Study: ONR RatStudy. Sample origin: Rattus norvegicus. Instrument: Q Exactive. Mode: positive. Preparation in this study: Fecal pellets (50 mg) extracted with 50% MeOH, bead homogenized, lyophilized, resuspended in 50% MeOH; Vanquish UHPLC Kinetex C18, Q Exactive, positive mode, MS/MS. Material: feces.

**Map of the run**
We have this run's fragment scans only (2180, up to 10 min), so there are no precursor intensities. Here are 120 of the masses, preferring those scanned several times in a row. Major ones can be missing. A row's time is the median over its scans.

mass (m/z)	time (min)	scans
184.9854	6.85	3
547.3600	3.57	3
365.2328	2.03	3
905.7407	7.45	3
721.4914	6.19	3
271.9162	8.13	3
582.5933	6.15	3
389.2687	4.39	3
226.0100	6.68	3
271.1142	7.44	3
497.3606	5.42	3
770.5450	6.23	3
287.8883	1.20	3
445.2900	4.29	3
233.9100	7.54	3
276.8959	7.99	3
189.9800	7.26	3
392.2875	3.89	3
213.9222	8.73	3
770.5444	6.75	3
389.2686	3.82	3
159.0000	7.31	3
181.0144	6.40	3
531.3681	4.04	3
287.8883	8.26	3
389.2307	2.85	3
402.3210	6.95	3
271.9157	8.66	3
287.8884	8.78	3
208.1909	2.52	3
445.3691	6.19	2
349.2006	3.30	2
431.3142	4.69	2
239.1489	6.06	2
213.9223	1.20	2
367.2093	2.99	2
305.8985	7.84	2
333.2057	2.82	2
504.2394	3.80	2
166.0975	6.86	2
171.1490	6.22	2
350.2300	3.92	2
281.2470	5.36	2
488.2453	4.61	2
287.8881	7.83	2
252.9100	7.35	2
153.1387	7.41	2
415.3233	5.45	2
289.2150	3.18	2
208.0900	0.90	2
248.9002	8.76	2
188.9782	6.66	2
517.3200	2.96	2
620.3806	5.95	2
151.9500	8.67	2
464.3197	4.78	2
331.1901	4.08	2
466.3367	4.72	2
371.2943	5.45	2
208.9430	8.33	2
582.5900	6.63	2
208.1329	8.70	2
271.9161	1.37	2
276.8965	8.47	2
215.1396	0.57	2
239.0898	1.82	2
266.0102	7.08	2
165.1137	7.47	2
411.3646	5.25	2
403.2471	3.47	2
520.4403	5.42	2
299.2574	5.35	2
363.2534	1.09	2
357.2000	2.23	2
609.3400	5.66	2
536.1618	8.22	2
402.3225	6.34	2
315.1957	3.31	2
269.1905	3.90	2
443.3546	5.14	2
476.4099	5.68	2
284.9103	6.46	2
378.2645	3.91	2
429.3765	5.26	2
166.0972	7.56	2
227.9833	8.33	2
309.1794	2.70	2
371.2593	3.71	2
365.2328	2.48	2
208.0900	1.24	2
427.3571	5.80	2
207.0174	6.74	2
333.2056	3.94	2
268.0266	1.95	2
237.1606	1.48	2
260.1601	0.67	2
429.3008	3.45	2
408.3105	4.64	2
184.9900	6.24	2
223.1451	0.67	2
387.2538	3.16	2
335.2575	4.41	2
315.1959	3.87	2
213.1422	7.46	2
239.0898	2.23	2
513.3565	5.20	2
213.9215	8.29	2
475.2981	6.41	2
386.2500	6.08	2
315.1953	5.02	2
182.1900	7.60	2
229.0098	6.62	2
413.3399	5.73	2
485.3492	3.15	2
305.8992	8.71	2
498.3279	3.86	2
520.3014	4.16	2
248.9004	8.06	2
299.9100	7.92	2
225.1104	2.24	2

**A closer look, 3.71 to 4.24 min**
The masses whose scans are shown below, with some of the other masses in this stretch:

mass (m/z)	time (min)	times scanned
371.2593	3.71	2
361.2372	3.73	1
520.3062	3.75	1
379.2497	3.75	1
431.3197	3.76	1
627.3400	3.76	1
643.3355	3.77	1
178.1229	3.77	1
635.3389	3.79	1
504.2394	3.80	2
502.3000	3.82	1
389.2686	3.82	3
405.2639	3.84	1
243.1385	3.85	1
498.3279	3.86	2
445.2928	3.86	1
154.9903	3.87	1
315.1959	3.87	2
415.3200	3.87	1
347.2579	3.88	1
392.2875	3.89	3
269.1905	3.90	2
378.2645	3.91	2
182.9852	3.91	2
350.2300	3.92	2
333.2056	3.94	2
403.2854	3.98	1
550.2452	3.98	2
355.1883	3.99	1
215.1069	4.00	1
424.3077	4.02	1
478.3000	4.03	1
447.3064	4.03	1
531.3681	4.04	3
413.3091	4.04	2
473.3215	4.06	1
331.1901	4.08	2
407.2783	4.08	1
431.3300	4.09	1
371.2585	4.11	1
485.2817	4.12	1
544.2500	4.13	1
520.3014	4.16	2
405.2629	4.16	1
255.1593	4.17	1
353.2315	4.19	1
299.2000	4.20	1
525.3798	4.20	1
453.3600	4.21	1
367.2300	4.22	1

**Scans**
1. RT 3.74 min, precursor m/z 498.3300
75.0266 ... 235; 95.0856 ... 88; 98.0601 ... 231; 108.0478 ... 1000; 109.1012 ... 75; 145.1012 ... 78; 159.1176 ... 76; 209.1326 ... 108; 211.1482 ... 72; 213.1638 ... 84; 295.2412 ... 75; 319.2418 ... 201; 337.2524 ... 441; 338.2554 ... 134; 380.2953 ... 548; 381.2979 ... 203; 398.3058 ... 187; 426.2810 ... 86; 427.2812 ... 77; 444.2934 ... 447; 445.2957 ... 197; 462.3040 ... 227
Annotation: Fragments with one fitting formula: 159.1176 C12H15+, 145.1012 C11H13+, 109.1012 C8H13+, 95.0856 C7H11+. Formula: undetermined. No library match.

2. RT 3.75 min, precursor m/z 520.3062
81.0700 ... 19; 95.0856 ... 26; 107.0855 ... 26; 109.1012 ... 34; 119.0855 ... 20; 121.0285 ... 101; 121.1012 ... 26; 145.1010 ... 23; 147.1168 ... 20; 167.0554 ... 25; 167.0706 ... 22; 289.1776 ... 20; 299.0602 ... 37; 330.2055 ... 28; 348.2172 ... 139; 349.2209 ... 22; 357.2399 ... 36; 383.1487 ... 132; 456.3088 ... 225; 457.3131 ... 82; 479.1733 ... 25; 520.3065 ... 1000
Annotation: Fragments with one fitting formula: 147.1168 C11H15+, 145.1010 C11H13+, 121.1012 C9H13+, 119.0855 C9H11+, 109.1012 C8H13+, 107.0855 C8H11+, 95.0856 C7H11+, 81.0700 C6H9+. Formula: undetermined. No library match.

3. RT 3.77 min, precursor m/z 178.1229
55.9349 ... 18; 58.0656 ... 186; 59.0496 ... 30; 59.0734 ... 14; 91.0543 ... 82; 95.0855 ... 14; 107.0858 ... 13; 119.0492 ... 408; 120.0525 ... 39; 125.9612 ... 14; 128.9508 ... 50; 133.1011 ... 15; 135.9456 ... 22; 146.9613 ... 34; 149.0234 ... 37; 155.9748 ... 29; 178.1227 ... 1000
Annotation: [M]+ of C11H16NO; best candidate, uncertain: trimethyl(phenacyl)azanium, C[N+](C)(C)CC(=O)c1ccccc1.
Ranked candidates for C11H16NO [M]+:
- trimethyl(phenacyl)azanium, C[N+](C)(C)CC(=O)c1ccccc1, p=62%
- other, p=38%
Annotated peaks:
- 58.0656 = C3H8N+
- 59.0496 = C3H7O+
- 91.0543 = C7H7+ (C4H9NO lost)
- 119.0492 = C8H7O+ (C3H9N lost)
- 178.1227 = precursor

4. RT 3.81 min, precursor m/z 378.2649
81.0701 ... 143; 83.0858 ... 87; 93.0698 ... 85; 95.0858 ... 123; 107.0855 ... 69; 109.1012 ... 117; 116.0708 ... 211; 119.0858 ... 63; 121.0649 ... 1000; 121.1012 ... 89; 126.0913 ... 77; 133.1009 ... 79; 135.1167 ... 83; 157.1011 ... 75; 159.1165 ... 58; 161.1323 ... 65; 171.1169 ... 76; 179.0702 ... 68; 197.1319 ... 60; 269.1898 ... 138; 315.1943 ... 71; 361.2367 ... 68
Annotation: Composition C22H36NO4+; not identified further. This scan alone may not settle the call.
Annotated peaks:
- 81.0701 = C6H9+
- 83.0858 = C6H11+
- 93.0698 = C7H9+
- 95.0858 = C7H11+
- 107.0855 = C8H11+
- 109.1012 = C8H13+
- 119.0858 = C9H11+
- 121.0649 = C8H9O+
- 121.1012 = C9H13+
- 133.1009 = C10H13+
- 135.1167 = C10H15+
- 157.1011 = C12H13+
- 159.1165 = C12H15+
- 161.1323 = C12H17+
- 171.1169 = C13H15+
- 179.0702 = C10H11O3+
- 197.1319 = C15H17+
- 269.1898 = C19H25O+
- 315.1943 = C20H27O3+
- 361.2367 = C22H33O4+ (NH3 lost)

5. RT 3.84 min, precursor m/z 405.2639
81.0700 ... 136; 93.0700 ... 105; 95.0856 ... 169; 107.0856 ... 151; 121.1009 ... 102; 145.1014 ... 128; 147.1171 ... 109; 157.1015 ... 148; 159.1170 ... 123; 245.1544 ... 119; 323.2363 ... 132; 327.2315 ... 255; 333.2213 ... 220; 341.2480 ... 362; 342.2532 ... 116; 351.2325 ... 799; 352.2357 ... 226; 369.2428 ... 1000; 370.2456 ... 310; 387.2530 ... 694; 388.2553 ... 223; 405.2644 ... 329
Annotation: Likely formula C24H36O5 ([M+H]+, ion C24H37O5+).
Ranked candidates for C24H36O5 [M+H]+:
- 7beta-hydroxy-3,12-dioxo-5beta-cholan-24-oate, CC(CCC(=O)O)C1CCC2C3C(O)CC4CC(=O)CCC4(C)C3CC(=O)C12C, p=19%
- 3alpha-Hydroxy-1,7-dioxo-5beta-cholan-24-oic Acid, CC(CCC(=O)O)C1CCC2C3C(=O)CC4CC(O)CC(=O)C4(C)C3CCC12C, p=5%
- 6,7-diketolithocholic acid, CC(CCC(=O)O)C1CCC2C3C(=O)C(=O)C4CC(O)CCC4(C)C3CCC12C, p=5%
- 2beta,3beta-Dihydroxy-6-oxo-5alpha-chol-7-en-24-oic acid, CC(CCC(=O)O)C1CCC2C3=CC(=O)C4CC(O)C(O)CC4(C)C3CCC21C, p=3%
- other, p=68%
Annotated peaks:
- 81.0700 = C6H9+
- 93.0700 = C7H9+
- 95.0856 = C7H11+
- 107.0856 = C8H11+
- 121.1009 = C9H13+
- 145.1014 = C11H13+
- 147.1171 = C11H15+
- 157.1015 = C12H13+
- 159.1170 = C12H15+
- 245.1544 = C16H21O2+
- 323.2363 = C23H31O+
- 327.2315 = C22H31O2+ (C2H6O3 lost)
- 333.2213 = C24H29O+
- 341.2480 = C23H33O2+ (CH2O2 + H2O lost)
- 351.2325 = C24H31O2+ (3 H2O lost)
- 369.2428 = C24H33O3+ (2 H2O lost)
- 387.2530 = C24H35O4+ (H2O lost)
- 405.2644 = precursor

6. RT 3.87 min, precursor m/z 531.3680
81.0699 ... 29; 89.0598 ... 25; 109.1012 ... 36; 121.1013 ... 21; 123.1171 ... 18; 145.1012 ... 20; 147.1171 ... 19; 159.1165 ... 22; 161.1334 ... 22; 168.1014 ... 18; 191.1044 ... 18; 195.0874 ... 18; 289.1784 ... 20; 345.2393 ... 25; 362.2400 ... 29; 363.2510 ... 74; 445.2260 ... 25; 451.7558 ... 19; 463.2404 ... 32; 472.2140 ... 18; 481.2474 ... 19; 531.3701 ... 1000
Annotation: Fragments with one fitting formula: 161.1334 C12H17+, 159.1165 C12H15+, 147.1171 C11H15+, 145.1012 C11H13+, 123.1171 C9H15+, 121.1013 C9H13+, 109.1012 C8H13+, 89.0598 C4H9O2+, 81.0699 C6H9+. Possible markers: 89.0598 (polyethylene glycol unit). Formula: undetermined. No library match.

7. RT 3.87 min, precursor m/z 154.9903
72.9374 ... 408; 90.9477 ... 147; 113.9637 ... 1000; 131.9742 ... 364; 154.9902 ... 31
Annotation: Likely inorganic or metal-containing ion.

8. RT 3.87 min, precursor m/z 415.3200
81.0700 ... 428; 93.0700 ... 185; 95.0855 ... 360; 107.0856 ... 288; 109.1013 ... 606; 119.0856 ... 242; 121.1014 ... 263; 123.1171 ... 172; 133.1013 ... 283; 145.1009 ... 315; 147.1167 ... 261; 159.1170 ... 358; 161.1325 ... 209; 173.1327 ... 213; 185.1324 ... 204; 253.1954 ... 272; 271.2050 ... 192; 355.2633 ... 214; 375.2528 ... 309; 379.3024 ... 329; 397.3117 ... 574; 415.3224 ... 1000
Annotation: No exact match. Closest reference: 7-Oxocholesterol, CC(C)CCCC(C)C1CCC2C3C(=O)C=C4CC(O)CCC4(C)C3CCC12C ([M+H]+ 401.3414), shifted by +13.9793 (+O -H2). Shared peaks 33, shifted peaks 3. That gives C27H42O3 ([M+H]+). The formula is firmer than the structure.
Annotated peaks:
- 81.0700 = C6H9+
- 93.0700 = C7H9+
- 95.0855 = C7H11+
- 107.0856 = C8H11+
- 109.1013 = C8H13+
- 119.0856 = C9H11+
- 121.1014 = C9H13+
- 123.1171 = C9H15+
- 133.1013 = C10H13+
- 145.1009 = C11H13+
- 147.1167 = C11H15+
- 159.1170 = C12H15+
- 173.1327 = C13H17+
- 185.1324 = C14H17+
- 253.1954 = C19H25+
- 271.2050 = C19H27O+
- 355.2633 = C24H35O2+ (C3H8O lost)
- 379.3024 = C27H39O+ (2 H2O lost)
- 397.3117 = C27H41O2+ (H2O lost)
- 415.3224 = precursor

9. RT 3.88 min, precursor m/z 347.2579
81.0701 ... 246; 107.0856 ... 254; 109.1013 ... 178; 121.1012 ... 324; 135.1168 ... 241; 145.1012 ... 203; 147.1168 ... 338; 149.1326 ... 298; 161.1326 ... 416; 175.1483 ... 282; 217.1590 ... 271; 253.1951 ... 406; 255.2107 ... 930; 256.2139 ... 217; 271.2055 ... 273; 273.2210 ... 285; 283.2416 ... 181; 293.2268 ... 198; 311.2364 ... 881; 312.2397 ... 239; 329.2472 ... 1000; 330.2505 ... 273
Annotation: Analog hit: 3a,4b,7a-trihydroxy-5b-cholanoic acid | CC(CCC(=O)O)C1CCC2C3C(O)CC4C(O)C(O)CCC4(C)C3CCC12C | [M+H-2H2O]+ | delta -26.0157 | -C2H2. 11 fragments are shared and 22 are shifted. Ion formula C22H35O3+. The scaffold is a hypothesis.
Annotated peaks:
- 81.0701 = C6H9+
- 107.0856 = C8H11+
- 109.1013 = C8H13+
- 121.1012 = C9H13+
- 135.1168 = C10H15+
- 145.1012 = C11H13+
- 147.1168 = C11H15+
- 149.1326 = C11H17+
- 161.1326 = C12H17+
- 175.1483 = C13H19+
- 217.1590 = C15H21O+
- 255.2107 = C19H27+ (C3H8O3 lost)
- 293.2268 = C22H29+ (3 H2O lost)
- 311.2364 = C22H31O+ (2 H2O lost)
- 329.2472 = C22H33O2+ (H2O lost)

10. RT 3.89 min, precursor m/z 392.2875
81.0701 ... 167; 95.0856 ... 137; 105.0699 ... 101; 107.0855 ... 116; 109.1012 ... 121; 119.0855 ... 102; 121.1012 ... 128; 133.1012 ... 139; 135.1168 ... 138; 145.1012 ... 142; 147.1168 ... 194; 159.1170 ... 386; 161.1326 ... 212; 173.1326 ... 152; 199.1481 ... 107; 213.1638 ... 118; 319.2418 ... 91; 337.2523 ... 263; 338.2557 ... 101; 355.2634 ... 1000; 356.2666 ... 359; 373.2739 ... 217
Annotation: Composition C24H39O4+; not identified further. What was isolated is the M+1 isotope of that ion.

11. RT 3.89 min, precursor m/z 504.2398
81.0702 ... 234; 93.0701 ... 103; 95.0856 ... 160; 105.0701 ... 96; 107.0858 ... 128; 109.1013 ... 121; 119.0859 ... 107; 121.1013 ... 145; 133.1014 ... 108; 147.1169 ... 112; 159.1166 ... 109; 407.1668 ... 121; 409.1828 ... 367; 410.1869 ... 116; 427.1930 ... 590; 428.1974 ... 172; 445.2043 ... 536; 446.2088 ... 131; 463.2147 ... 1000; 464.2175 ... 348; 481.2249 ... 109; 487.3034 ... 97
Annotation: Fragments with one fitting formula: 159.1166 C12H15+, 147.1169 C11H15+, 133.1014 C10H13+, 121.1013 C9H13+, 119.0859 C9H11+, 109.1013 C8H13+, 107.0858 C8H11+, 105.0701 C8H9+, 95.0856 C7H11+, 93.0701 C7H9+, 81.0702 C6H9+. Formula candidates: C30H34NO6+ 0.14. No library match.

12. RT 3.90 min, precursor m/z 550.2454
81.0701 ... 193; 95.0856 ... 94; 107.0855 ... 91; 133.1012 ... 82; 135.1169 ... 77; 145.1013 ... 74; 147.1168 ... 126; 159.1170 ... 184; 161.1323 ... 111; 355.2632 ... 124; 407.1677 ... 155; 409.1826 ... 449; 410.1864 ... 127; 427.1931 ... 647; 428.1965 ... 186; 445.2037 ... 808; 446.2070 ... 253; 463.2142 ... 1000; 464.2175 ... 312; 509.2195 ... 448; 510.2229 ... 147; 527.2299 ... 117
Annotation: Fragments with one fitting formula: 161.1323 C12H17+, 159.1170 C12H15+, 147.1168 C11H15+, 145.1013 C11H13+, 135.1169 C10H15+, 133.1012 C10H13+, 107.0855 C8H11+, 95.0856 C7H11+, 81.0701 C6H9+. Formula candidates: C31H36NO8+ 0.12. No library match.

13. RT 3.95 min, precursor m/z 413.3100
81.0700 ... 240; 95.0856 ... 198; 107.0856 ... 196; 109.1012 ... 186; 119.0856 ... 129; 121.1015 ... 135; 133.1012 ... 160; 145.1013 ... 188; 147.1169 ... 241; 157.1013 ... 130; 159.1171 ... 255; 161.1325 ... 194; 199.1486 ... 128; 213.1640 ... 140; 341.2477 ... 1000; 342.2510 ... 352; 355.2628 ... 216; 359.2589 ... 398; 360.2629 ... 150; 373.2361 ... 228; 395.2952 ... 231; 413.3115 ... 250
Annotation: Fragments with one fitting formula: 161.1325 C12H17+, 159.1171 C12H15+, 157.1013 C12H13+, 147.1169 C11H15+, 145.1013 C11H13+, 133.1012 C10H13+, 121.1015 C9H13+, 119.0856 C9H11+, 109.1012 C8H13+, 107.0856 C8H11+, 95.0856 C7H11+, 81.0700 C6H9+. Formula: undetermined. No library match.

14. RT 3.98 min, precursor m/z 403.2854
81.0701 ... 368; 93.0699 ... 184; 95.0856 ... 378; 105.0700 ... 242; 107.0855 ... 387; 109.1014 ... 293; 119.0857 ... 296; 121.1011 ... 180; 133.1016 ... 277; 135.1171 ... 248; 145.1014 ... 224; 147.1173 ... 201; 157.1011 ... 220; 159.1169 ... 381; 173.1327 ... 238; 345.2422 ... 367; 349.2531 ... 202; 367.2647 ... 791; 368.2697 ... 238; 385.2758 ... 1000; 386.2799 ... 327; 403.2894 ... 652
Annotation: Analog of Alfaxalone (CC(=O)C1CCC2C3CCC4CC(O)CCC4(C)C3C(=O)CC12C); mass difference +70.0419, +C4H6O. (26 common, 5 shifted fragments) So [M+H]+ of C25H38O4. The scaffold is a hypothesis.
Annotated peaks:
- 81.0701 = C6H9+
- 93.0699 = C7H9+
- 95.0856 = C7H11+
- 105.0700 = C8H9+
- 107.0855 = C8H11+
- 109.1014 = C8H13+
- 119.0857 = C9H11+
- 121.1011 = C9H13+
- 133.1016 = C10H13+
- 135.1171 = C10H15+
- 145.1014 = C11H13+
- 147.1173 = C11H15+
- 157.1011 = C12H13+
- 159.1169 = C12H15+
- 173.1327 = C13H17+
- 349.2531 = C25H33O+ (3 H2O lost)
- 367.2647 = C25H35O2+ (2 H2O lost)
- 385.2758 = C25H37O3+ (H2O lost)

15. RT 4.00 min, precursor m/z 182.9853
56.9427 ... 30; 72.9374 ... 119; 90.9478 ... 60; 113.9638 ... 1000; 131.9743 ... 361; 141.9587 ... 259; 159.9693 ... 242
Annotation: Likely inorganic or metal-containing ion.

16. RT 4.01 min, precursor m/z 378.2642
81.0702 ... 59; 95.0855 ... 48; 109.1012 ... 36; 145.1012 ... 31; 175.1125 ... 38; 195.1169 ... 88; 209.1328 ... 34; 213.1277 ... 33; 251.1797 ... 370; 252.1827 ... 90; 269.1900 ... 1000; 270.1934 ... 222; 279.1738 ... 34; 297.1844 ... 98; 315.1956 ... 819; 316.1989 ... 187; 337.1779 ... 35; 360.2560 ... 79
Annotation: Composition C22H36NO4+; not identified further.
Annotated peaks:
- 81.0702 = C6H9+
- 95.0855 = C7H11+
- 195.1169 = C15H15+
- 251.1797 = C19H23+
- 269.1900 = C19H25O+
- 297.1844 = C20H25O2+
- 315.1956 = C20H27O3+
- 360.2560 = C22H34NO3+ (H2O lost)

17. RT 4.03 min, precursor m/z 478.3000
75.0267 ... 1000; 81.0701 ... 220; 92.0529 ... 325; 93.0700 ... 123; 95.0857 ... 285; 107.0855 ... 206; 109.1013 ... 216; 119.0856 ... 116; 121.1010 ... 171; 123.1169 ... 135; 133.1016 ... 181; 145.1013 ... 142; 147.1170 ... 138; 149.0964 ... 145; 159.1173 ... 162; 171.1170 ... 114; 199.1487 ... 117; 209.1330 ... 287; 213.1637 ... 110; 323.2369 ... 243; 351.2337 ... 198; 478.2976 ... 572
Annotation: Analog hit: a known compound | CSCCNC1CCC2(C)C(C1)CC(O)C1C2CC(O)C2(C)C(C(C)CCC(=O)O)CCC12 | [M+H]+ | delta -4.0313 | -H4. (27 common, 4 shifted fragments) So [M+H]+ of C27H43NO4S. The link is tentative.
Annotated peaks:
- 75.0267 = C3H7S+
- 81.0701 = C6H9+
- 92.0529 = C3H10NS+
- 93.0700 = C7H9+
- 95.0857 = C7H11+
- 107.0855 = C8H11+
- 109.1013 = C8H13+
- 119.0856 = C9H11+
- 121.1010 = C9H13+
- 133.1016 = C10H13+
- 145.1013 = C11H13+
- 147.1170 = C11H15+
- 159.1173 = C12H15+
- 171.1170 = C13H15+
- 199.1487 = C15H19+
- 209.1330 = C16H17+
- 213.1637 = C16H21+
- 478.2976 = precursor

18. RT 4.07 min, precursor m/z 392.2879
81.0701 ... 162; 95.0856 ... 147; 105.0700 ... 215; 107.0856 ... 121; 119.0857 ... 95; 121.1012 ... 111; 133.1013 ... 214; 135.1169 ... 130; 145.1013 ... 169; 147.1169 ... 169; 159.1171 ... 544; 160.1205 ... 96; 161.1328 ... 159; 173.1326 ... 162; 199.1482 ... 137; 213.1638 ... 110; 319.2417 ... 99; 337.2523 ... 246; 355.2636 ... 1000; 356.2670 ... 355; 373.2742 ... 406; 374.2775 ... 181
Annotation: Likely formula C24H38O4 ([M+H]+, ion C24H39O4+). Class: Steroids and steroid derivatives. What was isolated is the M+1 isotope of that ion.

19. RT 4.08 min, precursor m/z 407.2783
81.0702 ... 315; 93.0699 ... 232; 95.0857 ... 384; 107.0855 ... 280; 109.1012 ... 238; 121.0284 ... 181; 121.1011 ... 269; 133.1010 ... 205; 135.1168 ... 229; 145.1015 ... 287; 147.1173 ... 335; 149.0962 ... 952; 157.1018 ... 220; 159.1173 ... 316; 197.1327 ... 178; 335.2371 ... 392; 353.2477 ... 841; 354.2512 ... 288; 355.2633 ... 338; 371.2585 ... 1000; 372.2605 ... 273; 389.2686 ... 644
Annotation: [M+H]+ of C24H38O5; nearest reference CC12CCC(O)CC1C(O)C(=O)C1C3CCC(C(C)CCC(=O)O)C3(C)CCC12, or a close isomer.
Annotated peaks:
- 81.0702 = C6H9+
- 93.0699 = C7H9+
- 95.0857 = C7H11+
- 107.0855 = C8H11+
- 109.1012 = C8H13+
- 121.1011 = C9H13+
- 133.1010 = C10H13+
- 135.1168 = C10H15+
- 145.1015 = C11H13+
- 147.1173 = C11H15+
- 157.1018 = C12H13+
- 159.1173 = C12H15+
- 197.1327 = C15H17+
- 335.2371 = C24H31O+
- 353.2477 = C24H33O2+ (3 H2O lost)
- 371.2585 = C24H35O3+ (2 H2O lost)
- 389.2686 = C24H37O4+ (H2O lost)

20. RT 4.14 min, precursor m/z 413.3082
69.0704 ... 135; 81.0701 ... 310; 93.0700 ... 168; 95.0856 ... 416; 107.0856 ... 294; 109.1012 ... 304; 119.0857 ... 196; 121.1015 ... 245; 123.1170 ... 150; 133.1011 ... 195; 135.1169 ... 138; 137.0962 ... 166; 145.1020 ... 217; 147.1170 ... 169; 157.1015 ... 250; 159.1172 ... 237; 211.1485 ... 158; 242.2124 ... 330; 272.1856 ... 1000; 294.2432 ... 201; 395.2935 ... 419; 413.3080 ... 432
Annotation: Best ion formula, uncertain: C27H41O3+. This scan alone may not settle the call.
Annotated peaks:
- 69.0704 = C5H9+
- 81.0701 = C6H9+
- 93.0700 = C7H9+
- 95.0856 = C7H11+
- 107.0856 = C8H11+
- 109.1012 = C8H13+
- 119.0857 = C9H11+
- 121.1015 = C9H13+
- 123.1170 = C9H15+
- 133.1011 = C10H13+
- 135.1169 = C10H15+
- 137.0962 = C9H13O+
- 145.1020 = C11H13+
- 147.1170 = C11H15+
- 157.1015 = C12H13+
- 159.1172 = C12H15+
- 211.1485 = C16H19+
- 395.2935 = C27H39O2+ (H2O lost)
- 413.3080 = precursor

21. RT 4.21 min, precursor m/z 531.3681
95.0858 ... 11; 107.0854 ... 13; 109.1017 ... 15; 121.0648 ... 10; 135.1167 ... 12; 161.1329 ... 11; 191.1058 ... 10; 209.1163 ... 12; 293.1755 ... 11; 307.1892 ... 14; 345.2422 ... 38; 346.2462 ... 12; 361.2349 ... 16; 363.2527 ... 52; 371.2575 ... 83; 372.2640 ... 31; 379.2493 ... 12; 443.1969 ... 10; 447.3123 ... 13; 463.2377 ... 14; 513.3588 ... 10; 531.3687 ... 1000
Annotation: Best ion formula, uncertain: C32H51O6+. This scan alone may not settle the call.
Annotated peaks:
- 95.0858 = C7H11+
- 107.0854 = C8H11+
- 109.1017 = C8H13+
- 121.0648 = C8H9O+
- 135.1167 = C10H15+
- 161.1329 = C12H17+
- 191.1058 = C12H15O2+
- 209.1163 = C12H17O3+
- 293.1755 = C17H25O4+
- 307.1892 = C18H27O4+
- 345.2422 = C22H33O3+
- 361.2349 = C22H33O4+
- 363.2527 = C22H35O4+
- 371.2575 = C24H35O3+
- 372.2640 = C24H36O3+•
- 379.2493 = C22H35O5+
- 447.3123 = C27H43O5+ (C5H8O lost)
- 513.3588 = C32H49O5+ (H2O lost)
- 531.3687 = precursor

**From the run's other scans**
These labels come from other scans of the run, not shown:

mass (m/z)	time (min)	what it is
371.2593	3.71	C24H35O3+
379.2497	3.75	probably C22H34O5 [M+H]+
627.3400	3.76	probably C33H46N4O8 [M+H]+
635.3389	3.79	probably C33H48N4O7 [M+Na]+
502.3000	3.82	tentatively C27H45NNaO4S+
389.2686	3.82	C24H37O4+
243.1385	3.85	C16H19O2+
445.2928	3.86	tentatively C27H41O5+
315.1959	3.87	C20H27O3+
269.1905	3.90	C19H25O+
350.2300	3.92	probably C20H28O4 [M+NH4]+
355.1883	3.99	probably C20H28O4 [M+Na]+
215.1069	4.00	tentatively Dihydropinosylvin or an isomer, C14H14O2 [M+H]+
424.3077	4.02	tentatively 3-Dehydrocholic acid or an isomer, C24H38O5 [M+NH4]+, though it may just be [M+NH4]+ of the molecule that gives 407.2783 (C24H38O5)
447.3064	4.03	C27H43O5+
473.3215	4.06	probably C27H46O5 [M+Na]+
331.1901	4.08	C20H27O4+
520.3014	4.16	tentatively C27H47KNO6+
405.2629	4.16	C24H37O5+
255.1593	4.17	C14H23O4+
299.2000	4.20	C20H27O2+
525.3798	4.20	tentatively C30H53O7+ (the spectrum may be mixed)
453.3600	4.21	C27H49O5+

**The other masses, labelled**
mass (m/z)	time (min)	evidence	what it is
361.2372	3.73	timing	probably [M+H-H2O]+ of the molecule that gives 379.2497 (C22H34O5)
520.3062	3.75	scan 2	no label
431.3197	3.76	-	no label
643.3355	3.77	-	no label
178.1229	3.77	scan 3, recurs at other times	tentatively trimethyl(phenacyl)azanium, C11H16NO [M]+ (perhaps background, or a peak's tail)
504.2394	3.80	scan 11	no label
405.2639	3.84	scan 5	probably C24H36O5 [M+H]+
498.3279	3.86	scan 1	no label
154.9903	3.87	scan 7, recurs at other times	probably an inorganic or metal-containing ion (perhaps background, or a peak's tail)
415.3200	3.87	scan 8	probably C27H42O3 [M+H]+
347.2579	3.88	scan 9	C22H35O3+
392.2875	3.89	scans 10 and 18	perhaps an isotope peak of C24H39O4+
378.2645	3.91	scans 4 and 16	probably C22H36NO4+
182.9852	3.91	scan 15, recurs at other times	probably an inorganic or metal-containing ion (perhaps background, or a peak's tail)
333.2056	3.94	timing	probably [M+H]+ of the molecule that gives 350.2300 (C20H28O4)
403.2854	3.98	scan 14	probably C25H38O4 [M+H]+
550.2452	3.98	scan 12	no label
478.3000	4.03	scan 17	probably C27H43NO4S [M+H]+
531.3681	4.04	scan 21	tentatively C32H51O6+
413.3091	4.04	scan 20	tentatively C27H41O3+
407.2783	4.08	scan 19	tentatively CC(CCC(=O)O)C1CCC2C3C(=O)C(O)C4CC(O)CCC4(C)C3CCC12C or an isomer, C24H38O5 [M+H]+
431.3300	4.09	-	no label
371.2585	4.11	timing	probably [M+H-2H2O]+ of the molecule that gives 407.2783 (C24H38O5)
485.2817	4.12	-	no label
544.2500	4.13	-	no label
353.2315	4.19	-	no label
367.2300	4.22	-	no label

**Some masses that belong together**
- At 3.75 min, 2 masses probably come from one molecule, C22H34O5: 379.2497 [M+H]+ and 361.2372 [M+H-H2O]+.
- At 3.92 min, 2 masses probably come from one molecule, C20H28O4: 350.2300 [M+NH4]+ and 333.2056 [M+H]+.
- At 4.08 min, 2 masses probably come from one molecule, tentatively CC(CCC(=O)O)C1CCC2C3C(=O)C(O)C4CC(O)CCC4(C)C3CCC12C or an isomer (C24H38O5): 407.2783 [M+H]+ and 371.2585 [M+H-2H2O]+.